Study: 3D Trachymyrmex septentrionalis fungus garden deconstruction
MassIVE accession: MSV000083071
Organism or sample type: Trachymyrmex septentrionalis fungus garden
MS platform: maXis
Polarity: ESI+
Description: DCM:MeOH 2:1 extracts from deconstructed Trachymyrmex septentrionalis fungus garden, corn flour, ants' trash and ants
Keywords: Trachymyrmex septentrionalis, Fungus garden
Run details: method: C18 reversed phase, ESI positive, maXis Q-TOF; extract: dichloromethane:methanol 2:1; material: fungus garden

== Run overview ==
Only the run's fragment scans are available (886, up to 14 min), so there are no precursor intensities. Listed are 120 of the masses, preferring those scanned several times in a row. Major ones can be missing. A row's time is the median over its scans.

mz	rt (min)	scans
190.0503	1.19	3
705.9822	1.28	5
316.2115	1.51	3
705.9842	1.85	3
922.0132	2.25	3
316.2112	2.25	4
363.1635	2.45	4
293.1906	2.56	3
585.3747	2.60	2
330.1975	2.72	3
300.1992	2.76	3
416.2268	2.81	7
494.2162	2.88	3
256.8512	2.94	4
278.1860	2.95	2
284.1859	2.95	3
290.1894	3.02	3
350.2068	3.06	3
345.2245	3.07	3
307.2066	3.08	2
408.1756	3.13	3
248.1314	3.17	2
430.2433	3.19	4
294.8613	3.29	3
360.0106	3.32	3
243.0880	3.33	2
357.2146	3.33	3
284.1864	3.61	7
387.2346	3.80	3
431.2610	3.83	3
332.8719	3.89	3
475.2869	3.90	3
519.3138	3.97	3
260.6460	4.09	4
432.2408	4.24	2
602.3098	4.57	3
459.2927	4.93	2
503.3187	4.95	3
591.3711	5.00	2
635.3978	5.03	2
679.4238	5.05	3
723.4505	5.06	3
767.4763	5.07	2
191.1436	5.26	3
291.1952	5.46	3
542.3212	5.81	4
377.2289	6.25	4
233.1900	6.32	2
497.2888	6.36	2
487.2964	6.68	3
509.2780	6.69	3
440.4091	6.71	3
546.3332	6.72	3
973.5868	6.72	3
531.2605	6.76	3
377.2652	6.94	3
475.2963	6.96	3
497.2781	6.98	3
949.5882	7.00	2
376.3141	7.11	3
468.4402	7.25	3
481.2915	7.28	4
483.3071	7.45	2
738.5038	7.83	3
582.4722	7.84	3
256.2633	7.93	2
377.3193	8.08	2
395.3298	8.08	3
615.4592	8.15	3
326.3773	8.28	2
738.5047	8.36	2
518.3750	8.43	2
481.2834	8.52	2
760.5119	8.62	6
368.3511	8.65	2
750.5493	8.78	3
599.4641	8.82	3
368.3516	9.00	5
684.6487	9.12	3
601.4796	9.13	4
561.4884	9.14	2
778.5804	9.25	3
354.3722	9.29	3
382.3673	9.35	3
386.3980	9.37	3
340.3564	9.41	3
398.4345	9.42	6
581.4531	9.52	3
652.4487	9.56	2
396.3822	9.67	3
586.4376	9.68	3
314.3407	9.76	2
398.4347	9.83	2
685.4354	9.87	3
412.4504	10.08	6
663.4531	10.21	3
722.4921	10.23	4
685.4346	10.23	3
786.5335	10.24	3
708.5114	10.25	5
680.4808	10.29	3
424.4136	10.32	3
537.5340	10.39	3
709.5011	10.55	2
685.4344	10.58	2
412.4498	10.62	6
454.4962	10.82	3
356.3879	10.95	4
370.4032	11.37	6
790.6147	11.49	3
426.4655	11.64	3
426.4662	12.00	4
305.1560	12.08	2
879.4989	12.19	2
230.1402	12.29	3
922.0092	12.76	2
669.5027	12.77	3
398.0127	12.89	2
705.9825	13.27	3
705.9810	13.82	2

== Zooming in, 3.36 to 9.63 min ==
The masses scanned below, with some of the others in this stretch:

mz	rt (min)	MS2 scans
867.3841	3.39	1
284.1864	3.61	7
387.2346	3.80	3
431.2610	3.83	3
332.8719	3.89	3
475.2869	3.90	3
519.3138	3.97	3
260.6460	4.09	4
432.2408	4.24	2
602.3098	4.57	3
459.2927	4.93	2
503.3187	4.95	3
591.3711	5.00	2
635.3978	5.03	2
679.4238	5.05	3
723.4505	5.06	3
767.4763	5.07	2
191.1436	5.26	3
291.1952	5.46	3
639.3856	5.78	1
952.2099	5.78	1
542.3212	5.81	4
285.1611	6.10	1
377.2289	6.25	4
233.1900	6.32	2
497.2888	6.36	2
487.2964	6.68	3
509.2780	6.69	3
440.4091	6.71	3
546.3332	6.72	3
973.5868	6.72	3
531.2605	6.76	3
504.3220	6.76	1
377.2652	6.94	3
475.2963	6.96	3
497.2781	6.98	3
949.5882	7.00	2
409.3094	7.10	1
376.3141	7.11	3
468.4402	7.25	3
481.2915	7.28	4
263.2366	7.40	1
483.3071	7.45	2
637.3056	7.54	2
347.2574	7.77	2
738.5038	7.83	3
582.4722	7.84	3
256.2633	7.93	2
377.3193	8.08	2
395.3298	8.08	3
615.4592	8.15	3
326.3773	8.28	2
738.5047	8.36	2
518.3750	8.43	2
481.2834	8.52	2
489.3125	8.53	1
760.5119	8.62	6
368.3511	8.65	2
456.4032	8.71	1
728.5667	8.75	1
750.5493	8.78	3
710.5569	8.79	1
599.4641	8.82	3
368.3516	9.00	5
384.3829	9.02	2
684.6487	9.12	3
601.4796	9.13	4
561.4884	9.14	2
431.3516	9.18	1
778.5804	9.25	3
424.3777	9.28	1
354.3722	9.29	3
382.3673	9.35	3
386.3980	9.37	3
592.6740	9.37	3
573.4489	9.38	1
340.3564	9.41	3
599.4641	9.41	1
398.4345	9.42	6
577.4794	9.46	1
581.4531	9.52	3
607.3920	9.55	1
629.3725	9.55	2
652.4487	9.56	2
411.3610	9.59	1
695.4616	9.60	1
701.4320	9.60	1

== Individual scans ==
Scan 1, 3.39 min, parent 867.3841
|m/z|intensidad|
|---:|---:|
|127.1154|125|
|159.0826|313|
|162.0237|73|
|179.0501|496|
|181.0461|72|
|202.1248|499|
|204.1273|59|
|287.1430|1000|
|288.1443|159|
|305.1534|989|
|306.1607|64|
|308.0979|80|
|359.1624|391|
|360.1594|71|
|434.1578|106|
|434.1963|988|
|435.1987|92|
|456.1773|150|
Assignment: Best ion formula, uncertain: C36H63N6O14S2+. This ion alone may not settle the call. Estimated probability 0.73.

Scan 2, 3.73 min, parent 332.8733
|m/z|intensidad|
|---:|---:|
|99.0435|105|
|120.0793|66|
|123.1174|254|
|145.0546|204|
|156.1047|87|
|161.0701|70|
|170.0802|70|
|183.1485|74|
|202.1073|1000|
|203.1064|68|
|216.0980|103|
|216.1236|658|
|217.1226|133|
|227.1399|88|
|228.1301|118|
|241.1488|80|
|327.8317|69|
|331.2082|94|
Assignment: Low-mass fragments fit 123.1174 C9H15+.

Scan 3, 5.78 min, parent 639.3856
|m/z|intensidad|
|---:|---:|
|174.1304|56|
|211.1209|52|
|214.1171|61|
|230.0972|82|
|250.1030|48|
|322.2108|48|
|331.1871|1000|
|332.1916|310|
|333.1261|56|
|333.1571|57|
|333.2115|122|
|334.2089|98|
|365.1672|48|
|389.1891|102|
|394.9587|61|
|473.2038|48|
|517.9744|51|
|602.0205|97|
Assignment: Ion formula C36H56NaO8+; adduct and structure open. Estimated probability 0.94.
Peaks: 331.1871 C18H28NaO4+ | 333.1571 C15H25O8+

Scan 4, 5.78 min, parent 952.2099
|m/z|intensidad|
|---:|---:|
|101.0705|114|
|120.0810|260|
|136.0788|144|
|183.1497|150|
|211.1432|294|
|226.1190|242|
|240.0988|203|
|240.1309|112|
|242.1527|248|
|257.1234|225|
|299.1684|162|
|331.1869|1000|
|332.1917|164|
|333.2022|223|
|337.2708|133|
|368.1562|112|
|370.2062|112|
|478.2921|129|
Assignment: Low-mass fragments fit 120.0810 C8H10N+, 101.0705 C4H9N2O+.

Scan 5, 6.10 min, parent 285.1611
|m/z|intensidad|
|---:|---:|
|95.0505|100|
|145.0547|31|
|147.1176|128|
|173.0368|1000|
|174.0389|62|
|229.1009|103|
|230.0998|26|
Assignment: Ion C15H26O3P+, likely [M+H]+ of C15H25O3P; structure open. Estimated probability 0.99.
Peaks: 147.1176 C11H15+ (C4H11O3P lost) | 173.0368 C7H10O3P+ (C8H16 lost) | 229.1009 C11H18O3P+ (C4H8 lost)

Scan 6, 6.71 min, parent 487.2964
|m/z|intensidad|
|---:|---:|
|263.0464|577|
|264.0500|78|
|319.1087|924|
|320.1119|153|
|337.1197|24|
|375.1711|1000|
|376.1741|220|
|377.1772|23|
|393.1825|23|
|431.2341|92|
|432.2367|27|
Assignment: Tentatively CC(C)(C)c1cc2c(c(C(C)(C)C)c1)OP(=O)(O)Oc1c(cc(C(C)(C)C)cc1C(C)(C)C)C2 (C29H43O4P, [M+H]+). Estimated probability 0.53.
Peaks: 263.0464 C13H12O4P+ | 319.1087 C17H20O4P+ (C12H24 lost) | 375.1711 C21H28O4P+ (C8H16 lost) | 431.2341 C25H36O4P+ (C4H8 lost)
Candidates for C29H43O4P [M+H]+, with the chance of each: CC(C)(C)c1cc2c(c(C(C)(C)C)c1)OP(=O)(O)Oc1c(cc(C(C)(C)C)cc1C(C)(C)C)C2, p=53% | CC(C)(C)c1ccc2c(C(C)(C)C)c1Cc1c(C(C)(C)C)ccc(c1C(C)(C)C)OP(=O)(O)O2, p=4% | COP1(=O)Oc2c(cc(C(C)(C)C)cc2C(C)(C)C)-c2cc(C(C)(C)C)cc(C(C)(C)C)c2O1, p=4% | CC(C)(C)c1cc2c(c(C(C)(C)C)c1)Cc1c(cc(C(C)(C)C)cc1C(C)(C)C)OP(=O)(O)O2, p=4% | none of these, p=35%

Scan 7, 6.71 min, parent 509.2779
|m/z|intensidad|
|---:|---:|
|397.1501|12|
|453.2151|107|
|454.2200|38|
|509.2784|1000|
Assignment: Appears at about the same time as scan 6, and the two masses fit one molecule, C29H43O4P, as [M+H]+ there and [M+Na]+ here. So this ion is probably C29H43NaO4P+.
Peaks: 453.2151 C25H35NaO4P+ (C4H8 lost) | 509.2784 precursor

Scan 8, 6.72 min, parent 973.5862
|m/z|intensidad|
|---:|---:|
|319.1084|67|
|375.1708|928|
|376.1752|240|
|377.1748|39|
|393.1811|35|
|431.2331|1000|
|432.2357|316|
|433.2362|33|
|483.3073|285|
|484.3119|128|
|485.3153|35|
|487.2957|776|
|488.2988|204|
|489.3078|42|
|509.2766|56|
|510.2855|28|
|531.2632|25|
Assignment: Comes out with scan 6, and together they fit one molecule, C29H43O4P, as [M+H]+ there and [2M+H]+ here. The ion is then C58H87O8P2+.
Peaks: 431.2331 C18H41O7P2+

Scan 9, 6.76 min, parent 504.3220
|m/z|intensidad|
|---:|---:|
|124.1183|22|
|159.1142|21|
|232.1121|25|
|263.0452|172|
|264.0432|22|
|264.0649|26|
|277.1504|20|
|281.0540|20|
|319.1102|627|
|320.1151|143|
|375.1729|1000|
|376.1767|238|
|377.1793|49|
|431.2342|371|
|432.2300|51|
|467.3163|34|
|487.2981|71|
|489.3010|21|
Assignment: Comes out with scan 6, and the two masses fit one molecule, C29H43O4P, as [M+H]+ there and [M+NH4]+ here. Tentatively CC(C)(C)c1cc2c(c(C(C)(C)C)c1)OP(=O)(O)Oc1c(cc(C(C)(C)C)cc1C(C)(C)C)C2 (C29H43O4P, [M+NH4]+). Estimated probability 0.60.
Peaks: 319.1102 C17H20O4P+ (C12H27N lost) | 375.1729 C21H28O4P+ (C8H19N lost) | 431.2342 C25H36O4P+ (C4H11N lost) | 432.2300 C24H35NO4P+ (C5H12 lost) | 487.2981 C29H44O4P+ (NH3 lost)
Candidates for C29H43O4P [M+NH4]+, with the chance of each: CC(C)(C)c1cc2c(c(C(C)(C)C)c1)OP(=O)(O)Oc1c(cc(C(C)(C)C)cc1C(C)(C)C)C2, p=60% | none of these, p=40%

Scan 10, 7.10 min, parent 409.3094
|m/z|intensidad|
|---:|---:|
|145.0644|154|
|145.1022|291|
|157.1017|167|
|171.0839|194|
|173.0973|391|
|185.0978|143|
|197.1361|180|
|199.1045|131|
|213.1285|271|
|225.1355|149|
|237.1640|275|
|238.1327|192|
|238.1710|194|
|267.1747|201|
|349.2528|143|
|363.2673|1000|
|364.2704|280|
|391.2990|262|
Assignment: Best ion formula, uncertain: C28H41O2+. Estimated probability 0.84.
Peaks: 145.0644 C10H9O+ | 145.1022 C11H13+ | 157.1017 C12H13+ | 173.0973 C12H13O+ | 185.0978 C13H13O+ | 213.1285 C15H17O+ (C13H24O lost) | 237.1640 C18H21+ (C10H20O2 lost) | 238.1710 C18H22+• | 267.1747 C19H23O+ (C9H18O lost) | 349.2528 C25H33O+ (C3H8O lost) | 363.2673 C26H35O+ (C2H6O lost) | 391.2990 C28H39O+ (H2O lost)

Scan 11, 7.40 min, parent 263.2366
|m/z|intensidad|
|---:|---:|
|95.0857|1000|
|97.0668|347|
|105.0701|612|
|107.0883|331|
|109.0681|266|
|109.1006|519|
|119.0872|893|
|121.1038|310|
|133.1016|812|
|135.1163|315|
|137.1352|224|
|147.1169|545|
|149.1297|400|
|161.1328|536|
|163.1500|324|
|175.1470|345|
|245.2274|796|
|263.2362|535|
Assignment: Ion formula C18H31O+; adduct and structure open. Estimated probability 1.00.
Peaks: 95.0857 C7H11+ (C11H20O lost) | 105.0701 C8H9+ (C10H22O lost) | 109.1006 C8H13+ (C10H18O lost) | 133.1016 C10H13+ (C8H18O lost) | 135.1163 C10H15+ (C8H16O lost) | 147.1169 C11H15+ (C7H16O lost) | 161.1328 C12H17+ (C6H14O lost) | 245.2274 C18H29+ (H2O lost) | 263.2362 precursor

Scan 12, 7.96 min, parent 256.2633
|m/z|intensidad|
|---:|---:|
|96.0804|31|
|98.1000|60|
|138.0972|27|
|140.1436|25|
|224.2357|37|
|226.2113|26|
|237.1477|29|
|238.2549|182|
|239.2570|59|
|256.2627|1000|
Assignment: Ion formula C16H34NO+; adduct and structure open. Estimated probability 0.98.
Peaks: 96.0804 C6H10N+ | 140.1436 C9H18N+ (C7H16O lost) | 238.2549 C16H32N+ (H2O lost) | 256.2627 precursor

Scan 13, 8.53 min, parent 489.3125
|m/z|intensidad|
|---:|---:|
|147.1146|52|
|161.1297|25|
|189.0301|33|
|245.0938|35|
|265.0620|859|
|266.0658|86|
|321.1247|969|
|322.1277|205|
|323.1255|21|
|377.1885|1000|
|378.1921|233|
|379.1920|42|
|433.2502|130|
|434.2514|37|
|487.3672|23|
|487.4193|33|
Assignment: Ion C29H46O4P+, likely [M+H]+ of C29H45O4P; structure open. Estimated probability 0.95. Likely class: Organic phosphoric acids and derivatives.
Peaks: 265.0620 C13H14O4P+ | 321.1247 C17H22O4P+ (C12H24 lost) | 377.1885 C21H30O4P+ (C8H16 lost) | 433.2502 C25H38O4P+ (C4H8 lost)

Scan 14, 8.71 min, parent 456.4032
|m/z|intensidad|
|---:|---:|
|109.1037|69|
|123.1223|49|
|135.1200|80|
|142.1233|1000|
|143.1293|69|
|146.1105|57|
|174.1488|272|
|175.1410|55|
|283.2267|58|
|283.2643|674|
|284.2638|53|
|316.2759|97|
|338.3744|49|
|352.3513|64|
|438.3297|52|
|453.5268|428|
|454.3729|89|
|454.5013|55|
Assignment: Ion formula C27H54NO4+; adduct and structure open. Estimated probability 0.92.
Peaks: 142.1233 C8H16NO+ | 174.1488 C9H20NO2+ | 283.2267 C17H31O3+ (C10H23NO lost) | 283.2643 C18H35O2+ (C9H19NO2 lost)

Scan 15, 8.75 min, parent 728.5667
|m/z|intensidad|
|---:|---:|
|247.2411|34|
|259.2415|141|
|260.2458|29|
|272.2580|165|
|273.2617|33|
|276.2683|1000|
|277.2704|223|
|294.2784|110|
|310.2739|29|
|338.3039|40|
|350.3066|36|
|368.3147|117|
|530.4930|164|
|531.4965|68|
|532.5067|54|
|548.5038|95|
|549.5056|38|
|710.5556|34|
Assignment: [M+H]+ of HexCer 35:2;O3, C41H77NO9. Estimated probability 0.96.
Peaks: 259.2415 C19H31+ | 272.2580 C16H34NO2+ | 276.2683 C19H34N+ | 294.2784 C19H36NO+ | 368.3147 C22H42NO3+ | 530.4930 C35H64NO2+ (C6H14O7 lost) | 548.5038 C35H66NO3+ (C6H12O6 lost)

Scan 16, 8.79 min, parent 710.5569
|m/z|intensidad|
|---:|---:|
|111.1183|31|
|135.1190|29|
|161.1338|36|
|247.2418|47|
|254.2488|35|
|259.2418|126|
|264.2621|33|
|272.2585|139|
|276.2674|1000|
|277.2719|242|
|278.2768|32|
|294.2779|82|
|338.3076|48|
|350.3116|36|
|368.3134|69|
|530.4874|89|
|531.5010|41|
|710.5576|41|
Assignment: Comes out with scan 15, and the two masses fit one molecule, C41H77NO9, as [M+H]+ there and [M+H-H2O]+ here. So this ion is probably C41H76NO8+.

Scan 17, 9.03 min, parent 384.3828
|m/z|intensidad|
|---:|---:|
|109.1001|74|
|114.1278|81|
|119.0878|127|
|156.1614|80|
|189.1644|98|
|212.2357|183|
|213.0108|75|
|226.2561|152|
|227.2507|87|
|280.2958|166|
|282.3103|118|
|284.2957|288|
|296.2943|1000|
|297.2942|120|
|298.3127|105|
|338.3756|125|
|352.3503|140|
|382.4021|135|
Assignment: Ion formula C24H50NO2+; adduct and structure open. Estimated probability 0.94.
Peaks: 114.1278 C7H16N+ | 189.1644 C14H21+ | 284.2957 C18H38NO+ (C6H12O lost) | 296.2943 C19H38NO+ (C5H12O lost) | 298.3127 C19H40NO+ (C5H10O lost)

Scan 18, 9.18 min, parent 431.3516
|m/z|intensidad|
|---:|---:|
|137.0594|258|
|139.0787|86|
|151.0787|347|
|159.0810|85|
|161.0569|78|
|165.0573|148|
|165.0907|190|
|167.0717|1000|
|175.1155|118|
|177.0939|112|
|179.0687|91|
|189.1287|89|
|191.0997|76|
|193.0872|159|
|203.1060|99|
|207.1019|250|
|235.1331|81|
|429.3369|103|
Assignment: Ion formula C28H47O3+; adduct and structure open. Estimated probability 0.92.
Peaks: 137.0594 C8H9O2+ | 159.0810 C11H11O+ | 165.0907 C10H13O2+ | 167.0717 C9H11O3+ | 189.1287 C13H17O+ | 193.0872 C11H13O3+ | 203.1060 C13H15O2+ | 207.1019 C12H15O3+ | 235.1331 C14H19O3+ (C14H28 lost)

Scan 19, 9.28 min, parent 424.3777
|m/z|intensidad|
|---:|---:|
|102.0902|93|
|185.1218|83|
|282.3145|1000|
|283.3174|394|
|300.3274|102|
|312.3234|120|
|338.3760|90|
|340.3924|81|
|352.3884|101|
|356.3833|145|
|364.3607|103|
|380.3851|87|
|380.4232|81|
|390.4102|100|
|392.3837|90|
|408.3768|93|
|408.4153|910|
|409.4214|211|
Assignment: Best ion formula, uncertain: C26H50NO3+. Much of the strong signal is not assigned to this ion.

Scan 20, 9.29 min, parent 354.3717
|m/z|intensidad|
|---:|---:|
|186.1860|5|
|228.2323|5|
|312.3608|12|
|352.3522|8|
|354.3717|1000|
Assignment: Ion formula C23H48NO+; adduct and structure open. This scan alone may not settle the call.

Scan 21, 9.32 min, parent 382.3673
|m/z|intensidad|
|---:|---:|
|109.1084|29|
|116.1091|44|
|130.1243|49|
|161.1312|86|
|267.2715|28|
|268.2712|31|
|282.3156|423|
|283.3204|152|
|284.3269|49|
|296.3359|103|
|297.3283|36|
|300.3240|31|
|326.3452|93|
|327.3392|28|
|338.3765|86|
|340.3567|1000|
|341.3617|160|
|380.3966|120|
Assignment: Ion C24H48NO2+, likely [M+H]+ of C24H47NO2; structure open. This scan alone may not settle the call. Estimated probability 0.85.
Peaks: 282.3156 C19H40N+ (C5H8O2 lost) | 340.3567 C22H46NO+ (C2H2O lost)

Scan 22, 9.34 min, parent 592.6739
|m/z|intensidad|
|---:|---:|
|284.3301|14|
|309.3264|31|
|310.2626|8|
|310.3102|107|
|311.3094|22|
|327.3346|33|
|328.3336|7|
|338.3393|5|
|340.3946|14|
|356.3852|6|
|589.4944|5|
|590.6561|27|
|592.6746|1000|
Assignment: Best ion formula, uncertain: C41H86N+.

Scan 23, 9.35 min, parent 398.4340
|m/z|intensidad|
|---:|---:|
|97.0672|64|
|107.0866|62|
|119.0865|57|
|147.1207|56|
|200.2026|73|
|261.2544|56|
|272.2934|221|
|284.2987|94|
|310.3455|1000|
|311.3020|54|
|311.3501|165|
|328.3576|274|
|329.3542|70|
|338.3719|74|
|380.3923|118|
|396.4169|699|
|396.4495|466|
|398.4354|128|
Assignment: Ion formula C26H56NO+; adduct and structure open. This scan alone may not settle the call.

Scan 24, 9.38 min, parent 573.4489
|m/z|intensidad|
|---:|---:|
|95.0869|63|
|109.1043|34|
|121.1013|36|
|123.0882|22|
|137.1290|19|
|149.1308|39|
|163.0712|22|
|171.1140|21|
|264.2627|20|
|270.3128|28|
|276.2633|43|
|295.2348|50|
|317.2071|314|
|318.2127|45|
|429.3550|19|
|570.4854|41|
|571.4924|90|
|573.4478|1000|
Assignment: Best ion formula, uncertain: C34H62NaO5+.

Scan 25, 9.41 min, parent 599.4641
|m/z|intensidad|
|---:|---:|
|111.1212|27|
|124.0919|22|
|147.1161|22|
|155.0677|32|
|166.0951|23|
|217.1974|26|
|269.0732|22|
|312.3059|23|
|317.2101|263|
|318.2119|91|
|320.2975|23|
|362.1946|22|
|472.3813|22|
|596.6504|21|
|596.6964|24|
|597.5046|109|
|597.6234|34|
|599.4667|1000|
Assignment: Unknown.

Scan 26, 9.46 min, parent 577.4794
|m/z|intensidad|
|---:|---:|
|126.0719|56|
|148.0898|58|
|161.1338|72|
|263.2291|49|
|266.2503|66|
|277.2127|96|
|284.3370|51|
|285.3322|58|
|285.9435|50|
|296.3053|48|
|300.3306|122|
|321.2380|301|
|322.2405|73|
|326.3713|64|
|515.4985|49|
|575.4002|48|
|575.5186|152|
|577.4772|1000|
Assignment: Low-mass fragments fit 161.1338 C12H17+.

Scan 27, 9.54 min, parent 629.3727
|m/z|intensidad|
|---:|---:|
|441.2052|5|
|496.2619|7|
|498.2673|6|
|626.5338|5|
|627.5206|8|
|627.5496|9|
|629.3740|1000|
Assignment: Best ion formula, uncertain: C38H55NaO4P+. This ion alone may not settle the call.

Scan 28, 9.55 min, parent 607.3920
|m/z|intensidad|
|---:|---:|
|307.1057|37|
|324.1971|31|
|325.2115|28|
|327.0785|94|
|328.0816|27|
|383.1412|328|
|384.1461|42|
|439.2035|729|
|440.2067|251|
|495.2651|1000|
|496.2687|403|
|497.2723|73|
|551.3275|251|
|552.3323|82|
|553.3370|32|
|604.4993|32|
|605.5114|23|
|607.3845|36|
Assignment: Ion C38H56O4P+, likely [M+H]+ of C38H55O4P; structure open. Estimated probability 0.83.
Peaks: 327.0785 C18H16O4P+ | 383.1412 C22H24O4P+ | 439.2035 C26H32O4P+ (C12H24 lost) | 495.2651 C30H40O4P+ (C8H16 lost) | 551.3275 C34H48O4P+ (C4H8 lost)
Candidates for C38H55O4P [M+H]+, with the chance of each: CC(C)(C)c1ccc(OP(=O)(Oc2ccc(C(C)(C)C)cc2C(C)(C)C)Oc2ccc(C(C)(C)C)cc2C(C)(C)C)cc1 (in silico), p=20% | none of these, p=80%

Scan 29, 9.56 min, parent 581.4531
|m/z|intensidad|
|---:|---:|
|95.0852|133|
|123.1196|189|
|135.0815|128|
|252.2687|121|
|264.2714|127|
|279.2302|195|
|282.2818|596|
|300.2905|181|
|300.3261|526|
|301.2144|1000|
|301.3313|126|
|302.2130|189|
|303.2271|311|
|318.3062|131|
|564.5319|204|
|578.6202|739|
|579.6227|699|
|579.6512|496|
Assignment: Low-mass fragments fit 135.0815 C9H11O+, 95.0852 C7H11+.

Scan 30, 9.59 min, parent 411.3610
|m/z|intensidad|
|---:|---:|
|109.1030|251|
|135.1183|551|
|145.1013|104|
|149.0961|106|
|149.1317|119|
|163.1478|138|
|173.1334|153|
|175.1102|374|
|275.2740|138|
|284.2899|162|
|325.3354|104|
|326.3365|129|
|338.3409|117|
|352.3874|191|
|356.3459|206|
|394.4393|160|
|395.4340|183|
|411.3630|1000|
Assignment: Ion formula C29H47O+; adduct and structure open.

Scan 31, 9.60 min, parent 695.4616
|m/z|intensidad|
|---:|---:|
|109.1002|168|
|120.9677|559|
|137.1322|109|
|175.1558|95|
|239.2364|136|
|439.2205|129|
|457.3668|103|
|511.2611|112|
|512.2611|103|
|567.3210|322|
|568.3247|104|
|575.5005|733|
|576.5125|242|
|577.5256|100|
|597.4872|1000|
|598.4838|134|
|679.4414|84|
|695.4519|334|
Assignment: Ion C37H69NaO8P+, likely [M+Na]+ of C37H69O8P; structure open. Estimated probability 0.90.
Peaks: 137.1322 C10H17+ | 239.2364 C16H31O+ | 575.5005 C35H68NaO4+ (C2HO4P lost) | 597.4872 C37H66NaO4+ (H3PO4 lost)

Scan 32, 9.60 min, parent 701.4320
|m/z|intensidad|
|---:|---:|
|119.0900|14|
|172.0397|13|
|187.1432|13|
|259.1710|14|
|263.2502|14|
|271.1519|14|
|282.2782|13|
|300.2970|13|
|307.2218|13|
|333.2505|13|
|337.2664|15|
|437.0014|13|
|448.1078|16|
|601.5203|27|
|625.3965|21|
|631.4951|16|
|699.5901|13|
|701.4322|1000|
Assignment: Best ion formula, uncertain: C42H63NaO5P+. This ion alone may not settle the call.

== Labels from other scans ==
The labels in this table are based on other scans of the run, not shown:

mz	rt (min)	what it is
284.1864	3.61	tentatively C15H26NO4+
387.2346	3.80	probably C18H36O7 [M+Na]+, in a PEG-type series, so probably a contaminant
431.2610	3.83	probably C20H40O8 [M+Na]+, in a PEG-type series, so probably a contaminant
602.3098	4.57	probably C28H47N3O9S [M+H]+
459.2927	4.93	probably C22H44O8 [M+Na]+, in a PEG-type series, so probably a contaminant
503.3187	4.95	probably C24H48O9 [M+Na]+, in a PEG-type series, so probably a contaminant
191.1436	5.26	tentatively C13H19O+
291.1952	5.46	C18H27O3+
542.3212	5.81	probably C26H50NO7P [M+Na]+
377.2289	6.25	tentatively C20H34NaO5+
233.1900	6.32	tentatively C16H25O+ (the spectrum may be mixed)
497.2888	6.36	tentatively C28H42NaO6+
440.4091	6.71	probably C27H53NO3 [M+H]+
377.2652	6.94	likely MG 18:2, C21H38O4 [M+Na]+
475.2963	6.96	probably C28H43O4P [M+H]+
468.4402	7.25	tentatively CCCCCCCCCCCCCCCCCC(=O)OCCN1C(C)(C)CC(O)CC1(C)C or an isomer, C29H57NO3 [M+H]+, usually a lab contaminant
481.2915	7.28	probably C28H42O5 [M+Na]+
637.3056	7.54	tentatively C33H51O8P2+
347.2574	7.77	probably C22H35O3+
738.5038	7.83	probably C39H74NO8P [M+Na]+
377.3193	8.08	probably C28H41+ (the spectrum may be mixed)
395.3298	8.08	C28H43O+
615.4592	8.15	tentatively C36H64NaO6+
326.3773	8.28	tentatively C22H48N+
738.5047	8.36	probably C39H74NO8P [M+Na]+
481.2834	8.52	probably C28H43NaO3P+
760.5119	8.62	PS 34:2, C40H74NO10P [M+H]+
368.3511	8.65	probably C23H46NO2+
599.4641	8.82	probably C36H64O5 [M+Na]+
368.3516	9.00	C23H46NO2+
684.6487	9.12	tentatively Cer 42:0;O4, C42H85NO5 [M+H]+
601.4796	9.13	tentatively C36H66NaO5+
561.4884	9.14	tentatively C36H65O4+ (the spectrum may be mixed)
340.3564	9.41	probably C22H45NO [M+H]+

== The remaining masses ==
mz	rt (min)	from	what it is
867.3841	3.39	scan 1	tentatively C36H63N6O14S2+
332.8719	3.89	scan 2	no label
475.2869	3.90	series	probably an ethoxylated polymer, one of a series 44.026 Da apart in neutral mass
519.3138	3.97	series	probably an ethoxylated polymer, one of a series 44.026 Da apart in neutral mass
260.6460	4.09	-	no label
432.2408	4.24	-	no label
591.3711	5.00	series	probably an ethoxylated polymer, one of a series 44.026 Da apart in neutral mass
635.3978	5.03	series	probably an ethoxylated polymer, one of a series 44.026 Da apart in neutral mass
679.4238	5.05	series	probably an ethoxylated polymer, one of a series 44.026 Da apart in neutral mass
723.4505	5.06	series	probably an ethoxylated polymer, one of a series 44.026 Da apart in neutral mass
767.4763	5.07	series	probably an ethoxylated polymer, one of a series 44.026 Da apart in neutral mass
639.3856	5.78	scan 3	C36H56NaO8+
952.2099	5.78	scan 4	no label
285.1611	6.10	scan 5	probably C15H25O3P [M+H]+
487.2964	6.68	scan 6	tentatively CC(C)(C)c1cc2c(c(C(C)(C)C)c1)OP(=O)(O)Oc1c(cc(C(C)(C)C)cc1C(C)(C)C)C2, C29H43O4P [M+H]+, usually a lab contaminant
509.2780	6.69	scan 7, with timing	probably [M+Na]+ of the molecule that gives 487.2964 (C29H43O4P), usually a lab contaminant
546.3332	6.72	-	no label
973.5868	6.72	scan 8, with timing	probably [2M+H]+ of the molecule that gives 487.2964 (C29H43O4P), usually a lab contaminant
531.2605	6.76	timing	probably [M+2Na-H]+ of the molecule that gives 487.2964 (C29H43O4P), usually a lab contaminant
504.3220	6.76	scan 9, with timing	probably [M+NH4]+ of the molecule that gives 487.2964 (C29H43O4P), usually a lab contaminant
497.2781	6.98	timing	probably [M+Na]+ of the molecule that gives 475.2963 (C28H43O4P)
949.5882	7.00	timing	probably [2M+H]+ of the molecule that gives 475.2963 (C28H43O4P)
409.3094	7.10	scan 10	tentatively C28H41O2+
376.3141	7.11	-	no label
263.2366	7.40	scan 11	C18H31O+
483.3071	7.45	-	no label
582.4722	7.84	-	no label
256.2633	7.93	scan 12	C16H34NO+
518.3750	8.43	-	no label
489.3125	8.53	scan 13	probably C29H45O4P [M+H]+
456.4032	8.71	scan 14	C27H54NO4+
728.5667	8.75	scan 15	HexCer 35:2;O3, C41H77NO9 [M+H]+
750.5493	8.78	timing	probably [M+Na]+ of the molecule that gives 728.5667 (HexCer 35:2;O3)
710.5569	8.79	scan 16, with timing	probably [M+H-H2O]+ of the molecule that gives 728.5667 (HexCer 35:2;O3)
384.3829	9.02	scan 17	C24H50NO2+
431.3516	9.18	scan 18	C28H47O3+
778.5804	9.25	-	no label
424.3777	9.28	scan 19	tentatively C26H50NO3+ (the spectrum may be mixed)
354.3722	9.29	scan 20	probably C23H48NO+
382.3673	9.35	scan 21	probably C24H47NO2 [M+H]+
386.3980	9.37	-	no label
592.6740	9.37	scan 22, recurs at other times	tentatively C41H86N+ (perhaps background, or a peak's tail)
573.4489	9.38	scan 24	tentatively C34H62NaO5+
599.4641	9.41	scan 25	no label
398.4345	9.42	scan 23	probably C26H56NO+
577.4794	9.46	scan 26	no label
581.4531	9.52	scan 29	no label
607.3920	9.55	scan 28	probably C38H55O4P [M+H]+
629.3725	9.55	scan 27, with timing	probably [M+Na]+ of the molecule that gives 607.3920 (C38H55O4P)
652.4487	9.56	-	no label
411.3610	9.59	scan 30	probably C29H47O+
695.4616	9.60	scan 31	probably C37H69O8P [M+Na]+
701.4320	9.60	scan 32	tentatively C42H63NaO5P+

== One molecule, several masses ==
- At 6.68 min, 5 masses probably come from one molecule, tentatively CC(C)(C)c1cc2c(c(C(C)(C)C)c1)OP(=O)(O)Oc1c(cc(C(C)(C)C)cc1C(C)(C)C)C2 (C29H43O4P), usually a lab contaminant: 487.2964 [M+H]+, 509.2780 [M+Na]+, 504.3220 [M+NH4]+, 531.2605 [M+2Na-H]+ and 973.5868 [2M+H]+.
- At 6.96 min, 3 masses probably come from one molecule, C28H43O4P: 475.2963 [M+H]+, 497.2781 [M+Na]+ and 949.5882 [2M+H]+.
- At 8.75 min, 3 masses probably come from one molecule, HexCer 35:2;O3 (C41H77NO9): 728.5667 [M+H]+, 750.5493 [M+Na]+ and 710.5569 [M+H-H2O]+.
- At 9.55 min, 2 masses probably come from one molecule, C38H55O4P: 607.3920 [M+H]+ and 629.3725 [M+Na]+.